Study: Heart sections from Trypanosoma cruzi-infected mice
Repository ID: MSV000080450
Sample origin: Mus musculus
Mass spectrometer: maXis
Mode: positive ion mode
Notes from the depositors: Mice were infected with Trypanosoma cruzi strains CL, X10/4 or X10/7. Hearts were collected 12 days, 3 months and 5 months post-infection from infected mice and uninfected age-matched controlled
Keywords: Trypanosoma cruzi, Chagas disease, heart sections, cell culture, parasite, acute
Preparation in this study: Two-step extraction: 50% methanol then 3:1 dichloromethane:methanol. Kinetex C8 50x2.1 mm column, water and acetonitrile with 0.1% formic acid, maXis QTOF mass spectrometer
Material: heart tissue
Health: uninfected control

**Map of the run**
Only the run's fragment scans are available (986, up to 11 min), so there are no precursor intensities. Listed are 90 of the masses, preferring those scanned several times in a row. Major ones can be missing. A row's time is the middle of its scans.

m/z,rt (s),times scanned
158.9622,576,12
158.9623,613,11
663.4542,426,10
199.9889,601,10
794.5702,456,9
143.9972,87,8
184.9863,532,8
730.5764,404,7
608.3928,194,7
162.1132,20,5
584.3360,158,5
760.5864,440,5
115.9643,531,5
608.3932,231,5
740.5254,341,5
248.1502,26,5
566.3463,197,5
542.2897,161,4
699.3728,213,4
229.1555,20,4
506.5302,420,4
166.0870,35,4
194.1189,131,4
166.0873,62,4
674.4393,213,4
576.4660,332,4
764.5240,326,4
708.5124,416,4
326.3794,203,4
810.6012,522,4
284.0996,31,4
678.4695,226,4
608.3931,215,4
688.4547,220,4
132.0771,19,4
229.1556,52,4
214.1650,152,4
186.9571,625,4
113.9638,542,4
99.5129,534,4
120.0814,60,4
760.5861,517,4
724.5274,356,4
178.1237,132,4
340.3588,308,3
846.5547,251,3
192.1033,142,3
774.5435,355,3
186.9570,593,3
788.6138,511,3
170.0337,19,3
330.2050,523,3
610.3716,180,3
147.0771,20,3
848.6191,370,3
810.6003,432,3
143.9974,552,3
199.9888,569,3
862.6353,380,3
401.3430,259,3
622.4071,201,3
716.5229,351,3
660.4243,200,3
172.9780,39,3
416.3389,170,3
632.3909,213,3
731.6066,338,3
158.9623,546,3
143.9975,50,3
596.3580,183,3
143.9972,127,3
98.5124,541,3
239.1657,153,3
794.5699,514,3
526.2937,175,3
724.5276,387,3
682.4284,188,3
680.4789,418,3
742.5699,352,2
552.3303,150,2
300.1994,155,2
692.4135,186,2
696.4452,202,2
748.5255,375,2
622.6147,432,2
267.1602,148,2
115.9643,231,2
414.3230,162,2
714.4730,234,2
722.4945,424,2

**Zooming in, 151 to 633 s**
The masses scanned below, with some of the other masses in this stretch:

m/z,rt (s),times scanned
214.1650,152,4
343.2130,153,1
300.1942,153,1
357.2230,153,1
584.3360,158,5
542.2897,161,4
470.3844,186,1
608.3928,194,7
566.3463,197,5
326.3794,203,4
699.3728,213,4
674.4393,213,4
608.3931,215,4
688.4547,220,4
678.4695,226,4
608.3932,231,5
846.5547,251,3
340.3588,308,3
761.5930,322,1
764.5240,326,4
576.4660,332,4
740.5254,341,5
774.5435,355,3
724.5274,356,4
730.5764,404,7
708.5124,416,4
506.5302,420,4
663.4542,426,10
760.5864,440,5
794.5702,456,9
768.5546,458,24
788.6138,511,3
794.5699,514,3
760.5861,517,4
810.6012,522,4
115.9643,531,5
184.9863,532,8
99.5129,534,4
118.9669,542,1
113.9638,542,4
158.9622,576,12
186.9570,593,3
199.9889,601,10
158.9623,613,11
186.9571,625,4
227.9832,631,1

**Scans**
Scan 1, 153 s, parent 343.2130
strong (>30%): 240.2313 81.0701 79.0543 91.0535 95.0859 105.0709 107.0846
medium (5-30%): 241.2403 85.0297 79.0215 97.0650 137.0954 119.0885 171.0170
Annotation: Tentative composition C18H31O6+. This ion alone may not settle the call.

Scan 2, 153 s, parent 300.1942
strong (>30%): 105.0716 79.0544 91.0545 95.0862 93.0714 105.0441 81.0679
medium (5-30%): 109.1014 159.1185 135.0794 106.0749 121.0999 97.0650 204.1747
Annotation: Low-mass fragments fit 109.1014 C8H13+, 95.0862 C7H11+, 91.0545 C7H7+, 79.0544 C6H7+. Possible markers: 91.0545 (benzyl or tropylium). No confident formula. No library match.

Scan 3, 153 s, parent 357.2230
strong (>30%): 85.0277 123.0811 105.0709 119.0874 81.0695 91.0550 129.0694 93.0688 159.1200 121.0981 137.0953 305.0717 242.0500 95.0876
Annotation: Low-mass fragments fit 129.0694 C10H9+, 123.0811 C8H11O+, 105.0709 C8H9+, 91.0550 C7H7+, 81.0695 C6H9+. Possible markers: 91.0550 (benzyl or tropylium). No confident formula. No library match.

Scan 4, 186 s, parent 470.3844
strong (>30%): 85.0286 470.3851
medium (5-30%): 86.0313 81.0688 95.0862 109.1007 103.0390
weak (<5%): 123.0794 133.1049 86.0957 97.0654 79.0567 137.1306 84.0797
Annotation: Lipid: CAR 20:1;O (C27H51NO5, [M+H]+).
Assigned peaks:
81.0688 C6H9+
85.0286 C4H5O2+
86.0957 C5H12N+
95.0862 C7H11+
103.0390 C4H7O3+
109.1007 C8H13+
123.0794 C8H11O+
470.3851 C27H52NO5+ precursor

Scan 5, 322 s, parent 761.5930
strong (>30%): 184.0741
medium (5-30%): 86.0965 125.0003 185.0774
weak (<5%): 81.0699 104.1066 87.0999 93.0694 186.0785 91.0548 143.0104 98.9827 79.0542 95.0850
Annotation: Probably PC 34:1, C42H82NO8P, as [M+H]+. The selected precursor is its M+1 isotope peak.

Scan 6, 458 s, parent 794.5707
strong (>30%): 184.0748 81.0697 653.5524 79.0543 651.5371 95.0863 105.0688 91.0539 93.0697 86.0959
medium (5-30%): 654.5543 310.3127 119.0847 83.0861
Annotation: Composition C45H81NO8P+; not identified further. Likely class: Glycerophospholipids.
Assigned peaks:
79.0543 C6H7+
81.0697 C6H9+
83.0861 C6H11+
86.0959 C5H12N+
91.0539 C7H7+
93.0697 C7H9+
95.0863 C7H11+
105.0688 C8H9+
119.0847 C9H11+
310.3127 C20H40NO+
653.5524 C43H73O4+

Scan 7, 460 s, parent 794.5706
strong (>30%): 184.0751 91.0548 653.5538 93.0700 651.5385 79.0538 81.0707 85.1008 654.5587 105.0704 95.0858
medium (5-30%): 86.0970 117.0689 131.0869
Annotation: Composition C45H81NO8P+; not identified further. Likely class: Glycerophospholipids.
Assigned peaks:
79.0538 C6H7+
81.0707 C6H9+
85.1008 C6H13+
86.0970 C5H12N+
91.0548 C7H7+
93.0700 C7H9+
95.0858 C7H11+
105.0704 C8H9+
117.0689 C9H9+
651.5385 C43H71O4+
653.5538 C43H73O4+
654.5587 C39H77NO4P+

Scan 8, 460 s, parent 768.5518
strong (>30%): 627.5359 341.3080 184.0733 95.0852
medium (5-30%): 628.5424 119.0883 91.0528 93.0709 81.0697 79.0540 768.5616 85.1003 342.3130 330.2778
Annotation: Composition C43H79NO8P+; not identified further. Likely class: Glycerophospholipids.
Assigned peaks:
79.0540 C6H7+
81.0697 C6H9+
85.1003 C6H13+
93.0709 C7H9+
95.0852 C7H11+
330.2778 C22H36NO+
341.3080 C24H39N+•
627.5359 C41H71O4+
628.5424 C37H75NO4P+
768.5616 C43H79NO8P+ precursor

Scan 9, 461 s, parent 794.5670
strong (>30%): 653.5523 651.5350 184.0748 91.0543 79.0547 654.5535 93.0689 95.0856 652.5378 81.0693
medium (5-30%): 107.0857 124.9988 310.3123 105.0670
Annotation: Composition C45H81NO8P+; not identified further. Likely class: Glycerophospholipids.
Assigned peaks:
79.0547 C6H7+
81.0693 C6H9+
91.0543 C7H7+
93.0689 C7H9+
95.0856 C7H11+
107.0857 C8H11+
310.3123 C20H40NO+
653.5523 C43H73O4+

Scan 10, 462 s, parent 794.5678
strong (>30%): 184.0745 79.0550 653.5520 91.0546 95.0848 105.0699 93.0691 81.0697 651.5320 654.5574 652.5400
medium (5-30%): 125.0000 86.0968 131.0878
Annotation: Composition C45H81NO8P+; not identified further. Likely class: Glycerophospholipids.
Assigned peaks:
79.0550 C6H7+
81.0697 C6H9+
86.0968 C5H12N+
91.0546 C7H7+
93.0691 C7H9+
95.0848 C7H11+
105.0699 C8H9+
653.5520 C43H73O4+
654.5574 C39H77NO4P+

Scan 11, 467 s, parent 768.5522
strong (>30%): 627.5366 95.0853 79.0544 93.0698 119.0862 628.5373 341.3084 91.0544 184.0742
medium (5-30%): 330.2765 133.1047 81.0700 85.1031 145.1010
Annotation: Composition C43H79NO8P+; not identified further. Likely class: Glycerophospholipids.
Assigned peaks:
79.0544 C6H7+
81.0700 C6H9+
91.0544 C7H7+
93.0698 C7H9+
95.0853 C7H11+
119.0862 C9H11+
145.1010 C11H13+
341.3084 C24H39N+•
627.5366 C41H71O4+

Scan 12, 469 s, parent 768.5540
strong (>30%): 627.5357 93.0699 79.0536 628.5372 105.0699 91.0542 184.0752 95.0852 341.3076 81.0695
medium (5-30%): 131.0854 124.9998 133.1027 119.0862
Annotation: Composition C43H79NO8P+; not identified further. Likely class: Glycerophospholipids.
Assigned peaks:
79.0536 C6H7+
81.0695 C6H9+
91.0542 C7H7+
93.0699 C7H9+
95.0852 C7H11+
105.0699 C8H9+
119.0862 C9H11+
131.0854 C10H11+
341.3076 C24H39N+•
627.5357 C41H71O4+

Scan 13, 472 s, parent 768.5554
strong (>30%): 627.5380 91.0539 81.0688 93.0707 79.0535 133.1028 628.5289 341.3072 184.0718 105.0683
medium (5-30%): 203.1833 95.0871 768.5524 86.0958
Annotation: Composition C43H79NO8P+; not identified further. Likely class: Glycerophospholipids.
Assigned peaks:
79.0535 C6H7+
86.0958 C5H12N+
91.0539 C7H7+
93.0707 C7H9+
627.5380 C41H71O4+
628.5289 C40H70NO4+
768.5524 C43H79NO8P+ precursor

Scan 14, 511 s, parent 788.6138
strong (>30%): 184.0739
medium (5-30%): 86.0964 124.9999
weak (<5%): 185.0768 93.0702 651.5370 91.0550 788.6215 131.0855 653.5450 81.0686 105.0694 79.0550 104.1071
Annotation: Fragments are those of a phosphatidylcholine. Mass fits PC 36:1, C44H86NO8P, as [M+H]+.
Assigned peaks:
86.0964 C5H12N+
788.6215 C44H87NO8P+ precursor

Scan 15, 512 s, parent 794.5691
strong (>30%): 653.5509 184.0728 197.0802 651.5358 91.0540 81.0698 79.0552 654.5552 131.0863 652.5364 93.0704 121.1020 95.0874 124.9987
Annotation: Composition C45H81NO8P+; not identified further. Likely class: Glycerophospholipids.
Assigned peaks:
79.0552 C6H7+
81.0698 C6H9+
91.0540 C7H7+
93.0704 C7H9+
121.1020 C9H13+
131.0863 C10H11+
197.0802 C10H13O4+
653.5509 C43H73O4+

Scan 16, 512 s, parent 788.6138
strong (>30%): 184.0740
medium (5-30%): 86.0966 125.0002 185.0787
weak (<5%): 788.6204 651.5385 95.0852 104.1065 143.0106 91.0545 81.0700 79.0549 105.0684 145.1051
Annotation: [M+H]+ of PC 36:1, C44H86NO8P (rule-based lipid annotation).
Assigned peaks:
86.0966 C5H12N+
788.6204 C44H87NO8P+ precursor

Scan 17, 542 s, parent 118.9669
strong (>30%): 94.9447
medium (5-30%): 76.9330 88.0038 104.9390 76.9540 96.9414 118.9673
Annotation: Likely inorganic or metal-containing ion.

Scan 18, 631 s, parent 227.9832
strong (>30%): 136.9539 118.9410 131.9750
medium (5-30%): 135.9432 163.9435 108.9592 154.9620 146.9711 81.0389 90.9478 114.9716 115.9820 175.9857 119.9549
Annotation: Likely inorganic or metal-containing ion. A better scan would help confirm this.

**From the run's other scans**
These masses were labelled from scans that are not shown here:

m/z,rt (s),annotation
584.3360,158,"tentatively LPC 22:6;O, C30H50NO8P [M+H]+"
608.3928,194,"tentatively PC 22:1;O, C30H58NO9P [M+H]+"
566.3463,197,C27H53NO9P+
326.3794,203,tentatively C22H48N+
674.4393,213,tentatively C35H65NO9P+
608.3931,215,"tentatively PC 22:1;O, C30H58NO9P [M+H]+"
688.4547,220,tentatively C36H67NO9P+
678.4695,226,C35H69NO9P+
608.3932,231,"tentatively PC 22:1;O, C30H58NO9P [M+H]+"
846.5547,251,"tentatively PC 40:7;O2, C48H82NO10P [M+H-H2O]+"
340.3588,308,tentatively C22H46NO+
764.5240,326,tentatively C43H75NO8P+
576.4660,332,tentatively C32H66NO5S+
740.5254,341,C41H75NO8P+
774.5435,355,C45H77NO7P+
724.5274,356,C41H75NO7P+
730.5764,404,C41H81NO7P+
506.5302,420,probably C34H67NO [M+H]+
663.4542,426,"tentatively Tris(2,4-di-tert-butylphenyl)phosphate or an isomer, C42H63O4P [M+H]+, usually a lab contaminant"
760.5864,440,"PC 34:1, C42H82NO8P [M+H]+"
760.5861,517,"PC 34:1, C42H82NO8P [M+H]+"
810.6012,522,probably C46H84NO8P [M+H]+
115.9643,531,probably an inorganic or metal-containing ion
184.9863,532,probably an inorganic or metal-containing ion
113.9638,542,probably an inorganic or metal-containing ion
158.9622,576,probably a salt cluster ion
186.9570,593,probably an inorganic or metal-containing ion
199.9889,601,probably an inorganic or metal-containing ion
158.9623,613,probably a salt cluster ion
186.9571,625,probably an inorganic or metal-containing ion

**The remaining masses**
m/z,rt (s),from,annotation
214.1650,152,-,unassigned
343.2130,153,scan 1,tentatively C18H31O6+
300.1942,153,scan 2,unassigned
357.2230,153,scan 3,unassigned
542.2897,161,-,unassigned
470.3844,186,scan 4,"CAR 20:1;O, C27H51NO5 [M+H]+"
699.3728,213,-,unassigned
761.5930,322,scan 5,perhaps an isotope peak of C42H83NO8P+
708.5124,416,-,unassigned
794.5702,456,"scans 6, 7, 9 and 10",C45H81NO8P+
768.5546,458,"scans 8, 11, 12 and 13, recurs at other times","C43H79NO8P+ (perhaps background, or a peak's tail)"
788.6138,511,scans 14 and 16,"PC 36:1, C44H86NO8P [M+H]+"
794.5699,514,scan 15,C45H81NO8P+
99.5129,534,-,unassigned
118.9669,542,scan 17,probably an inorganic or metal-containing ion
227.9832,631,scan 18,probably an inorganic or metal-containing ion